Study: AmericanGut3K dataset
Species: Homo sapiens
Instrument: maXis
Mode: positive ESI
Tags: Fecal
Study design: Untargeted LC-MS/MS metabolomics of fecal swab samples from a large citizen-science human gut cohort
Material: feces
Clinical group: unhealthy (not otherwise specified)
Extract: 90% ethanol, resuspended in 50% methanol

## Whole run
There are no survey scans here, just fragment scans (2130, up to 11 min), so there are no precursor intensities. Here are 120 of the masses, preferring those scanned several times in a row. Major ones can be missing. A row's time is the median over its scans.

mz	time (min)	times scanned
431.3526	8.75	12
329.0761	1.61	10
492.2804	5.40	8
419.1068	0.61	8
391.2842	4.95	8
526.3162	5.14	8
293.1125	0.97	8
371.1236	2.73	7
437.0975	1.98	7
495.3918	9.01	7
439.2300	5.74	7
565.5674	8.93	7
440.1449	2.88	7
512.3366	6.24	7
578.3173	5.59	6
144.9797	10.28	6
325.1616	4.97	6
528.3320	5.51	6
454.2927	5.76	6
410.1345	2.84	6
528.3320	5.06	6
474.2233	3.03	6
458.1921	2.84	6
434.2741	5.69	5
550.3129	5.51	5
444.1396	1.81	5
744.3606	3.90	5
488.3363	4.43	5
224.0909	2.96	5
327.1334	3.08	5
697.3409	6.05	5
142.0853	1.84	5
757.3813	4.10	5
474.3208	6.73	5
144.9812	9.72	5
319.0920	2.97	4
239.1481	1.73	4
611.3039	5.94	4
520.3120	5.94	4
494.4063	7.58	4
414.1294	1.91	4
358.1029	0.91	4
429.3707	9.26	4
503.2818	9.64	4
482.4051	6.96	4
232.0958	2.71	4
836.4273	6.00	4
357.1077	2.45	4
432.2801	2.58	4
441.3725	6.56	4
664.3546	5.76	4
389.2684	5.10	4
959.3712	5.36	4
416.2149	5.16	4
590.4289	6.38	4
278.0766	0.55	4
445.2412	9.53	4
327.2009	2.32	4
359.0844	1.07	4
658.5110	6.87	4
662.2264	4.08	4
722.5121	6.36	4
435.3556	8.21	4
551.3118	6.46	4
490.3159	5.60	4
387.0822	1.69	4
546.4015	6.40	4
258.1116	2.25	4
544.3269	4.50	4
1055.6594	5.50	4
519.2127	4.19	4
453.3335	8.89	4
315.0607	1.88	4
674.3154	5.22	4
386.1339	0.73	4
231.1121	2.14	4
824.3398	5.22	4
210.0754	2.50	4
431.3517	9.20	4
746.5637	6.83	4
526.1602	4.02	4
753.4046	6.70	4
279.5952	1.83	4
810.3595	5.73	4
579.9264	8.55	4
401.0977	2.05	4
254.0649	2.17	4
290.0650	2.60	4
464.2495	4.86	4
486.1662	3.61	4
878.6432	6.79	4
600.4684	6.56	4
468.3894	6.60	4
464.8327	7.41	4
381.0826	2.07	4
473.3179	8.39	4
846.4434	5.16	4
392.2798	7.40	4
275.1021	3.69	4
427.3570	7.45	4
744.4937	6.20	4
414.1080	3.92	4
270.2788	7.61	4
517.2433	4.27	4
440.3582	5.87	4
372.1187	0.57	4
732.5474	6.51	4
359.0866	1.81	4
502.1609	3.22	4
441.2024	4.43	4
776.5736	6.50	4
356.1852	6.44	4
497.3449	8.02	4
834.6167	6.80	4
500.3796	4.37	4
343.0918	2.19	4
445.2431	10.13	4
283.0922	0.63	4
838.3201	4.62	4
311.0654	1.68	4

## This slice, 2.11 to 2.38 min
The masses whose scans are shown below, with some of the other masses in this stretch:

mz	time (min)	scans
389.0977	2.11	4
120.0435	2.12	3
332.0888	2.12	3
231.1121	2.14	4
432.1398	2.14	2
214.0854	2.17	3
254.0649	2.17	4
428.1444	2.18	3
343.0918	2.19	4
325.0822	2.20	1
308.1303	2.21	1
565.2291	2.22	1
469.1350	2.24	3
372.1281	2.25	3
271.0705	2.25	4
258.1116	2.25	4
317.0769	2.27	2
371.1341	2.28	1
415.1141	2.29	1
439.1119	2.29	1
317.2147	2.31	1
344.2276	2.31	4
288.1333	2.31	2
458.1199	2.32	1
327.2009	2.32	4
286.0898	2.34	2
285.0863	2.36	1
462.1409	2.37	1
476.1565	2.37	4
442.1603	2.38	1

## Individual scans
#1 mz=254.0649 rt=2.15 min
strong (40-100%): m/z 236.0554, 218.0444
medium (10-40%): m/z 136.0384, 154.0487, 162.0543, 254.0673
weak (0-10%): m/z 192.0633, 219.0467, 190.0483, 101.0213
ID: Ion formula C11H12NO6+; adduct and structure open. Likely class: Benzene and substituted derivatives.
Peaks:
  136.0384 C7H6NO2+
  154.0487 C7H8NO3+
  162.0543 C9H8NO2+ (C2H4O4 lost)
  190.0483 C10H8NO3+ (CH2O2 + H2O lost)
  218.0444 C11H8NO4+ (2 H2O lost)
  236.0554 C11H10NO5+ (H2O lost)
  254.0673 C11H12NO6+ (precursor)

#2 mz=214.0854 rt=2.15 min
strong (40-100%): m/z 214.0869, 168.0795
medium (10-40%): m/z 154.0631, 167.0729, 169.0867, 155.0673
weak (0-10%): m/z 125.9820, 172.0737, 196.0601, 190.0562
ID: Likely formula C13H11NO2 ([M+H]+, ion C13H12NO2+). A better scan would help confirm this.
Ranked candidates for C13H11NO2 [M+H]+:
  2,3-dihydro-1H-cyclopenta[b]quinoline-9-carboxylic acid, O=C(O)c1c2c(nc3ccccc13)CCC2: 18%
  7a-pyridin-2-yl-6,7-dihydro-1-benzofuran-2-one, O=C1C=C2C=CCCC2(c2ccccn2)O1: 3%
  not listed: 79%
Peaks:
  167.0729 C12H9N+•
  168.0795 C12H10N+ (CH2O2 lost)
  214.0869 C13H12NO2+ (precursor)

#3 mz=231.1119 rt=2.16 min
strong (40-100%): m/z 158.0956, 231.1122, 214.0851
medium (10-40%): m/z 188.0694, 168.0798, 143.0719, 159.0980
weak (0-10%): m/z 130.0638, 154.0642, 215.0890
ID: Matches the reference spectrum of Tetrahydroharman-3-carboxylic acid. Formula C13H14N2O2, ion [M+H]+, structure CC1NC(C(=O)O)Cc2c1[nH]c1ccccc21.
Peaks:
  143.0719 C10H9N+•
  154.0642 C11H8N+ (C2H7NO2 lost)
  158.0956 C11H12N+ (C2H3NO2 lost)
  168.0798 C12H10N+ (CH5NO2 lost)
  188.0694 C11H10NO2+ (C2H5N lost)
  214.0851 C13H12NO2+ (NH3 lost)
  231.1122 C13H15N2O2+ (precursor)

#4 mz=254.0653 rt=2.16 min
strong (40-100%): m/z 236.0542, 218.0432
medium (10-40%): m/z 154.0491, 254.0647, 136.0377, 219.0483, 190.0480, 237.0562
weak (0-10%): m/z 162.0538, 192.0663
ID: Likely formula C11H11NO6 ([M+H]+, ion C11H12NO6+).
Ranked candidates for C11H11NO6 [M+H]+:
  5-(3-carboxypropanoylamino)-2-hydroxybenzoic acid, O=C(O)CCC(=O)Nc1ccc(O)c(C(=O)O)c1: 49%
  4-(3-carboxypropanoylamino)-2-hydroxybenzoic acid, O=C(O)CCC(=O)Nc1ccc(C(=O)O)c(O)c1: 12%
  not listed: 39%
Peaks:
  154.0491 C7H8NO3+
  162.0538 C9H8NO2+ (C2H4O4 lost)
  192.0663 C10H10NO3+ (CH2O3 lost)
  218.0432 C11H8NO4+ (2 H2O lost)
  236.0542 C11H10NO5+ (H2O lost)
  254.0647 C11H12NO6+ (precursor)

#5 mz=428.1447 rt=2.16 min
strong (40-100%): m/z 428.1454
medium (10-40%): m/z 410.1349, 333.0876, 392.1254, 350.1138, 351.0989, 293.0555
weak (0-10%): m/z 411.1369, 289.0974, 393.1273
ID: Best formula C19H18FN7O4 as [M+H]+; not identified further.
Peaks:
  333.0876 C17H10FN6O+
  351.0989 C17H12FN6O2+ (C2H7NO2 lost)
  392.1254 C19H15FN7O2+ (2 H2O lost)
  410.1349 C19H17FN7O3+ (H2O lost)
  428.1454 C19H19FN7O4+ (precursor)

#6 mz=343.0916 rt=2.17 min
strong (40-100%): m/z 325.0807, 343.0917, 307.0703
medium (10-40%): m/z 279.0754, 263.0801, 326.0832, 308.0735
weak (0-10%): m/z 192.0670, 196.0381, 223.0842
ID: Likely formula C17H14N2O6 ([M+H]+, ion C17H15N2O6+).
Peaks:
  263.0801 C16H11N2O2+ (CH4O4 lost)
  279.0754 C16H11N2O3+ (CH2O2 + H2O lost)
  307.0703 C17H11N2O4+ (2 H2O lost)
  325.0807 C17H13N2O5+ (H2O lost)
  343.0917 C17H15N2O6+ (precursor)

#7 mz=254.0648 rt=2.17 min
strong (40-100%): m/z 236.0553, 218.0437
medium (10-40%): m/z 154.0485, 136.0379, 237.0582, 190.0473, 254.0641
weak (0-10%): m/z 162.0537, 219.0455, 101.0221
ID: Ion formula C11H12NO6+; adduct and structure open.
Peaks:
  101.0221 C4H5O3+
  154.0485 C7H8NO3+
  162.0537 C9H8NO2+ (C2H4O4 lost)
  218.0437 C11H8NO4+ (2 H2O lost)
  236.0553 C11H10NO5+ (H2O lost)
  254.0641 C11H12NO6+ (precursor)

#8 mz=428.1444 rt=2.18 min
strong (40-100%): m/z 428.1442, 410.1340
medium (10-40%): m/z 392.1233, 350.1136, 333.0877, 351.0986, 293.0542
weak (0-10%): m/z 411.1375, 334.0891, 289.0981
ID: Neutral losses: H2O to 410.1340, 2 H2O to 392.1233. No formula scored well. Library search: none.

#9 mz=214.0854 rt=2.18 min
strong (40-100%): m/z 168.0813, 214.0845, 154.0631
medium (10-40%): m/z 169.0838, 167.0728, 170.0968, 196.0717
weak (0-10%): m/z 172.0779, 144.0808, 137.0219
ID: Appears at about the same time as scan 3, and together they fit one molecule, C13H14N2O2, as [M+H]+ there and [M+H-NH3]+ here. The ion is then C13H12NO2+.
Peaks:
  144.0808 C10H10N+ (C3H2O2 lost)
  167.0728 C12H9N+•
  168.0813 C12H10N+ (CH2O2 lost)
  170.0968 C12H12N+ (CO2 lost)
  214.0845 C13H12NO2+ (precursor)

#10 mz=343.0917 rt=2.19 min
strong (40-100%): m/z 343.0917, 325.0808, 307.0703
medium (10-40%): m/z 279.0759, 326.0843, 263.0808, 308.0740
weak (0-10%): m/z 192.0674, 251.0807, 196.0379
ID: Likely formula C17H14N2O6 ([M+H]+, ion C17H15N2O6+).
Peaks:
  251.0807 C15H11N2O2+ (C2H4O4 lost)
  263.0808 C16H11N2O2+ (CH4O4 lost)
  279.0759 C16H11N2O3+ (CH2O2 + H2O lost)
  307.0703 C17H11N2O4+ (2 H2O lost)
  325.0808 C17H13N2O5+ (H2O lost)
  343.0917 C17H15N2O6+ (precursor)

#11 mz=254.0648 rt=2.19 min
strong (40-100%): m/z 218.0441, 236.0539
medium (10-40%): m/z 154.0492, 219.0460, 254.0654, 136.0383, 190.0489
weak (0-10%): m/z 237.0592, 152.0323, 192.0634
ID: Ion formula C11H12NO6+; adduct and structure open.
Peaks:
  136.0383 C7H6NO2+
  154.0492 C7H8NO3+
  190.0489 C10H8NO3+ (CH2O2 + H2O lost)
  218.0441 C11H8NO4+ (2 H2O lost)
  236.0539 C11H10NO5+ (H2O lost)
  254.0654 C11H12NO6+ (precursor)

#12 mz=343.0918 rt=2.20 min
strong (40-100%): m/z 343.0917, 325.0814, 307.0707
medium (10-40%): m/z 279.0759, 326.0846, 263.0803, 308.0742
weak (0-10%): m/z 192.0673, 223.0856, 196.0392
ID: Likely formula C17H14N2O6 ([M+H]+, ion C17H15N2O6+).
Peaks:
  223.0856 C14H11N2O+
  263.0803 C16H11N2O2+ (CH4O4 lost)
  279.0759 C16H11N2O3+ (CH2O2 + H2O lost)
  307.0707 C17H11N2O4+ (2 H2O lost)
  325.0814 C17H13N2O5+ (H2O lost)
  343.0917 C17H15N2O6+ (precursor)

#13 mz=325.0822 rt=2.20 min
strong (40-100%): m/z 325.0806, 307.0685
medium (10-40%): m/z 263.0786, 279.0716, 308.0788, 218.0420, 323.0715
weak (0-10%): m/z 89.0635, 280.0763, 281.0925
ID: Appears at about the same time as scan 6, and together they fit one molecule, C17H14N2O6, as [M+H]+ there and [M+H-H2O]+ here. That would make the ion C17H13N2O5+.

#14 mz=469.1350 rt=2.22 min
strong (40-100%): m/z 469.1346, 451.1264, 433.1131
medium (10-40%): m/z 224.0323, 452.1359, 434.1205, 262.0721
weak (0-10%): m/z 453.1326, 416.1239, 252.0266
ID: Neutral losses: 2 H2O to 433.1131. Tentative formulas, best first: C25H22N2NaO6+, score 0.14. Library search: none.

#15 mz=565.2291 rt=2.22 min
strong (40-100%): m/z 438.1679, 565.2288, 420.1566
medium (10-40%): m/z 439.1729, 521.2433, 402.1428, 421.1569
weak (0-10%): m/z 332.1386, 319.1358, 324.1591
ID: C32H32F3N2O4+ fits the precursor's mass; [M+H]+ of C32H31F3N2O4. Structure not assigned.
Peaks:
  521.2433 C31H32F3N2O2+ (CO2 lost)
  565.2288 C32H32F3N2O4+ (precursor)

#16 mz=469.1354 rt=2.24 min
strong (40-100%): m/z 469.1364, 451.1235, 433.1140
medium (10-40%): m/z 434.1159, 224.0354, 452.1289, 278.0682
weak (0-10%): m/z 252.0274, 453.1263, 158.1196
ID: Neutral losses: H2O to 451.1235, 2 H2O to 433.1140. Tentative formulas, best first: C20H23F2N4O5S+, score 0.16. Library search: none.

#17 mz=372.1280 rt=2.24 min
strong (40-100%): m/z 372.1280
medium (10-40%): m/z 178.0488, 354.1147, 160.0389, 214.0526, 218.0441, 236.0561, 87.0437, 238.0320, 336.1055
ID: Neutral losses: 2 H2O to 336.1055. Fragments with one fitting formula: 87.0437 C4H7O2+. No formula scored well. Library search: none.

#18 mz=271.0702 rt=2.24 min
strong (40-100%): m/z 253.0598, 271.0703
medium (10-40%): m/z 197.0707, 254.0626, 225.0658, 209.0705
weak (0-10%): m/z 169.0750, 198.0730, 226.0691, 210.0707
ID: Likely formula C14H10N2O4 ([M+H]+, ion C14H11N2O4+).
Peaks:
  169.0750 C11H9N2+
  197.0707 C12H9N2O+ (C2H2O3 lost)
  209.0705 C13H9N2O+ (CH2O3 lost)
  225.0658 C13H9N2O2+ (CH2O2 lost)
  253.0598 C14H9N2O3+ (H2O lost)
  271.0703 C14H11N2O4+ (precursor)

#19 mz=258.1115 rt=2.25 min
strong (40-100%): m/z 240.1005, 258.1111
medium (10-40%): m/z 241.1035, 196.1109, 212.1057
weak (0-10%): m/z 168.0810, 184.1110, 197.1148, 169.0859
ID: Likely formula C15H15NO3 ([M+H]+, ion C15H16NO3+).
Peaks:
  168.0810 C12H10N+ (C3H6O3 lost)
  184.1110 C13H14N+ (C2H2O3 lost)
  196.1109 C14H14N+ (CH2O3 lost)
  212.1057 C14H14NO+ (CH2O2 lost)
  240.1005 C15H14NO2+ (H2O lost)
  258.1111 C15H16NO3+ (precursor)

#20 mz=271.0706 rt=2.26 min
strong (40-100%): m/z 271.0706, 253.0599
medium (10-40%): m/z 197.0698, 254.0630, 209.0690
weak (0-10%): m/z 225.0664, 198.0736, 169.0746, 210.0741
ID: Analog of phenazine-1-carboxylic acid (O=C(O)c1cccc2nc3ccccc3nc12); mass difference +46.0055, +CH2O2. (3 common, 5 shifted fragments) Formula C14H10N2O4, [M+H]+. The link is tentative.
Peaks:
  197.0698 C12H9N2O+ (C2H2O3 lost)
  225.0664 C13H9N2O2+ (CH2O2 lost)
  253.0599 C14H9N2O3+ (H2O lost)
  271.0706 C14H11N2O4+ (precursor)

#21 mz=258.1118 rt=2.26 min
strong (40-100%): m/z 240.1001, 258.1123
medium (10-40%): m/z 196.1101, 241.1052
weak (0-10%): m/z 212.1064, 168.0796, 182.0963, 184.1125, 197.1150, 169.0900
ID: Likely formula C15H15NO3 ([M+H]+, ion C15H16NO3+).
Peaks:
  168.0796 C12H10N+ (C3H6O3 lost)
  212.1064 C14H14NO+ (CH2O2 lost)
  240.1001 C15H14NO2+ (H2O lost)
  258.1123 C15H16NO3+ (precursor)

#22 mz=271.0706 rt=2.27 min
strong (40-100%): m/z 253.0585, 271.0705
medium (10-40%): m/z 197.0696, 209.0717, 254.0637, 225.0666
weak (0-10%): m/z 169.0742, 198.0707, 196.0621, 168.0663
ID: Best ion formula, uncertain: C14H11N2O4+. The call may need more than this one scan.

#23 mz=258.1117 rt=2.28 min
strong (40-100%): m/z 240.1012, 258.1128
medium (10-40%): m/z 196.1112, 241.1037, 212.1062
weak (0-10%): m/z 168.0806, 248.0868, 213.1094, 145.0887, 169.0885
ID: Likely formula C15H15NO3 ([M+H]+, ion C15H16NO3+).
Peaks:
  168.0806 C12H10N+ (C3H6O3 lost)
  196.1112 C14H14N+ (CH2O3 lost)
  212.1062 C14H14NO+ (CH2O2 lost)
  240.1012 C15H14NO2+ (H2O lost)
  258.1128 C15H16NO3+ (precursor)

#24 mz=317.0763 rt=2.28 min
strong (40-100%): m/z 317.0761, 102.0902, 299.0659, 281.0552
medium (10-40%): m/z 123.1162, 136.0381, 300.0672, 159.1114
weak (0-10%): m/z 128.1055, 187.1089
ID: Neutral losses: H2O to 299.0659, 2 H2O to 281.0552. Fragments with one fitting formula: 123.1162 C9H15+. No formula scored well. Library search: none.

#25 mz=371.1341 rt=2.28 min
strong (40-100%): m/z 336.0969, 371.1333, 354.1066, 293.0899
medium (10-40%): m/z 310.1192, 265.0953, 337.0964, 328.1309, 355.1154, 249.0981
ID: Neutral losses: NH3 to 354.1066, H2O + NH3 to 336.0969. Tentative formulas, best first: C13H24N4NaO5S+, score 0.36. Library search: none.

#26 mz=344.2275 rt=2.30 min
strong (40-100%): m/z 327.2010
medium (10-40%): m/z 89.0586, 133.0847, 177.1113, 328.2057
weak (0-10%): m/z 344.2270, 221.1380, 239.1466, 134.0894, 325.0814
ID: heptaethylene glycol, OCCOCCOCCOCCOCCOCCOCCO; C14H30O8, [M+NH4]+. No standard was run.
Ranked candidates for C14H30O8 [M+NH4]+:
  heptaethylene glycol, OCCOCCOCCOCCOCCOCCOCCO: 97%
  not listed: 3%
Peaks:
  89.0586 C4H9O2+
  133.0847 C6H13O3+
  177.1113 C8H17O4+
  327.2010 C14H31O8+ (NH3 lost)
  344.2270 C14H34NO8+ (precursor)

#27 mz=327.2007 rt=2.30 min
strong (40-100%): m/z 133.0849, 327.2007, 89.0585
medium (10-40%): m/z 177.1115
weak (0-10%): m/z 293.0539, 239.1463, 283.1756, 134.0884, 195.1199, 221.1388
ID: Elutes with scan 26, and the two masses fit one molecule, C14H30O8, as [M+NH4]+ there and [M+H]+ here. heptaethylene glycol, OCCOCCOCCOCCOCCOCCOCCO; C14H30O8, [M+H]+. No standard was run.
Ranked candidates for C14H30O8 [M+H]+:
  heptaethylene glycol, OCCOCCOCCOCCOCCOCCOCCO: 95%
  not listed: 5%
Peaks:
  133.0849 C6H13O3+
  177.1115 C8H17O4+
  283.1756 C12H27O7+ (C2H4O lost)
  327.2007 C14H31O8+ (precursor)

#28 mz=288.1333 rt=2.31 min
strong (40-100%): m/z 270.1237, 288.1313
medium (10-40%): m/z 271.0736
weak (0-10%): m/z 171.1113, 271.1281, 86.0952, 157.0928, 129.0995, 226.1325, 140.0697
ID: Tentative formulas, best first: C15H18N3O3+, score 0.37. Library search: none.

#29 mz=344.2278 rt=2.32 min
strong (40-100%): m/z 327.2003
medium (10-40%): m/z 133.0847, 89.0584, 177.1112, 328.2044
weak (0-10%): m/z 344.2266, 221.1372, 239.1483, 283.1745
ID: heptaethylene glycol, OCCOCCOCCOCCOCCOCCOCCO; C14H30O8, [M+NH4]+. No standard was run. Likely class: Organooxygen compounds.
Ranked candidates for C14H30O8 [M+NH4]+:
  heptaethylene glycol, OCCOCCOCCOCCOCCOCCOCCO: 97%
  not listed: 3%
Peaks:
  133.0847 C6H13O3+
  177.1112 C8H17O4+
  327.2003 C14H31O8+ (NH3 lost)
  344.2266 C14H34NO8+ (precursor)

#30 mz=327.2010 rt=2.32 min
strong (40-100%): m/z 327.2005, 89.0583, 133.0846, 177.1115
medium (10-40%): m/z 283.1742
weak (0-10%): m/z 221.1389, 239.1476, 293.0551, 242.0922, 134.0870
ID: Appears at about the same time as scan 26, and together they fit one molecule, C14H30O8, as [M+NH4]+ there and [M+H]+ here. The ion is then C14H31O8+.
Peaks:
  133.0846 C6H13O3+
  177.1115 C8H17O4+
  221.1389 C10H21O5+
  239.1476 C10H23O6+ (C4H8O2 lost)
  283.1742 C12H27O7+ (C2H4O lost)
  327.2005 C14H31O8+ (precursor)

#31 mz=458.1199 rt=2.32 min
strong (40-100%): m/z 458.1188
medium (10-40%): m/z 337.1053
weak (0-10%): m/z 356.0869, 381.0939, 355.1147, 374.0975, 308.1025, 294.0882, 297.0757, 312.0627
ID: Neutral losses: C6H10O4 to 312.0627. Tentative formulas, best first: C22H24N3O4S2+, score 0.20. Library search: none.

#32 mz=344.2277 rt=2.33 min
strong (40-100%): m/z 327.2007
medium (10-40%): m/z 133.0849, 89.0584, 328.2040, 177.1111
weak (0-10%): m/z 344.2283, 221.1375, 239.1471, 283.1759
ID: heptaethylene glycol, OCCOCCOCCOCCOCCOCCOCCO; C14H30O8, [M+NH4]+. No standard was run.
Ranked candidates for C14H30O8 [M+NH4]+:
  heptaethylene glycol, OCCOCCOCCOCCOCCOCCOCCO: 97%
  not listed: 3%
Peaks:
  133.0849 C6H13O3+
  177.1111 C8H17O4+
  327.2007 C14H31O8+ (NH3 lost)
  344.2283 C14H34NO8+ (precursor)

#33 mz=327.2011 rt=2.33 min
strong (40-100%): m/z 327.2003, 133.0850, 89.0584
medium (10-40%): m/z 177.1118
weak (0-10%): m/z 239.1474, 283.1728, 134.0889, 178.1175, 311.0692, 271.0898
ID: Appears at about the same time as scan 26, and the two masses fit one molecule, C14H30O8, as [M+NH4]+ there and [M+H]+ here. heptaethylene glycol, OCCOCCOCCOCCOCCOCCOCCO; C14H30O8, [M+H]+. No standard was run. A better scan would help confirm this.
Ranked candidates for C14H30O8 [M+H]+:
  heptaethylene glycol, OCCOCCOCCOCCOCCOCCOCCO: 92%
  not listed: 8%
Peaks:
  133.0850 C6H13O3+
  177.1118 C8H17O4+
  239.1474 C10H23O6+ (C4H8O2 lost)
  283.1728 C12H27O7+ (C2H4O lost)
  327.2003 C14H31O8+ (precursor)

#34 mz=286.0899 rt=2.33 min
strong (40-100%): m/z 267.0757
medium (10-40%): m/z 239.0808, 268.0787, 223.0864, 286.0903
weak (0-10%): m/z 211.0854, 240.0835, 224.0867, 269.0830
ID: Likely formula C15H12N2O4 ([M+H]+, ion C15H13N2O4+). What was isolated is the M+1 isotope of that ion.

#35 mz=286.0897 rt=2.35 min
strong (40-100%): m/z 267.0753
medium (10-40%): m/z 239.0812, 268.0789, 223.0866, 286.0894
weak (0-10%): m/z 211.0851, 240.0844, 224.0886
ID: Likely formula C15H12N2O4 ([M+H]+, ion C15H13N2O4+). What was isolated is the M+1 isotope of that ion.

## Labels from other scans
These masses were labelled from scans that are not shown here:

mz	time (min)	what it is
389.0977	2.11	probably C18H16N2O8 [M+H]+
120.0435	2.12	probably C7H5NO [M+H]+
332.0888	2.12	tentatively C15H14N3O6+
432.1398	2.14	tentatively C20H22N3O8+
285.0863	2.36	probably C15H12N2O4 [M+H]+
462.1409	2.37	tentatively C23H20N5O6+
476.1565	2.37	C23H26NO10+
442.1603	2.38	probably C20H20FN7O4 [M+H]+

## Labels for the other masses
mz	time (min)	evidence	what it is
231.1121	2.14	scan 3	putatively Tetrahydroharman-3-carboxylic acid, C13H14N2O2 [M+H]+
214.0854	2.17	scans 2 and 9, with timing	probably [M+H-NH3]+ of the molecule that gives 231.1121 (putatively Tetrahydroharman-3-carboxylic acid)
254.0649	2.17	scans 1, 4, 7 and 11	probably C11H11NO6 [M+H]+
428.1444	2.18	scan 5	probably C19H18FN7O4 [M+H]+
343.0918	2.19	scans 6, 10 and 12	probably C17H14N2O6 [M+H]+
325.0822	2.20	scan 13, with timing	probably [M+H-H2O]+ of the molecule that gives 343.0918 (C17H14N2O6)
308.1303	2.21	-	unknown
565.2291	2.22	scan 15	probably C32H31F3N2O4 [M+H]+
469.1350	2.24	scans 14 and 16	unknown
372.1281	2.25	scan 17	unknown
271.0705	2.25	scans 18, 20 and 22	probably C14H10N2O4 [M+H]+
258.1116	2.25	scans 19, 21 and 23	probably C15H15NO3 [M+H]+
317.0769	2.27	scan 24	unknown
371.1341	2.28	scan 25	unknown
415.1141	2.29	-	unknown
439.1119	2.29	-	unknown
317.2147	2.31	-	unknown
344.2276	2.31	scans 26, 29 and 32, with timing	probably [M+NH4]+ of the molecule that gives 327.2009 (heptaethylene glycol), usually a lab contaminant
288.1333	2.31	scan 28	unknown
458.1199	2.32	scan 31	unknown
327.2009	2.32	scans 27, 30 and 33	heptaethylene glycol, C14H30O8 [M+H]+, usually a lab contaminant
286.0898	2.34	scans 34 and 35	perhaps an isotope peak of C15H13N2O4+

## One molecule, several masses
- At 2.14 min, 2 masses probably come from one molecule, putatively Tetrahydroharman-3-carboxylic acid (C13H14N2O2): 231.1121 [M+H]+ and 214.0854 [M+H-NH3]+.
- At 2.19 min, 2 masses probably come from one molecule, C17H14N2O6: 343.0918 [M+H]+ and 325.0822 [M+H-H2O]+.
- At 2.32 min, 2 masses probably come from one molecule, heptaethylene glycol (C14H30O8), usually a lab contaminant: 327.2009 [M+H]+ and 344.2276 [M+NH4]+.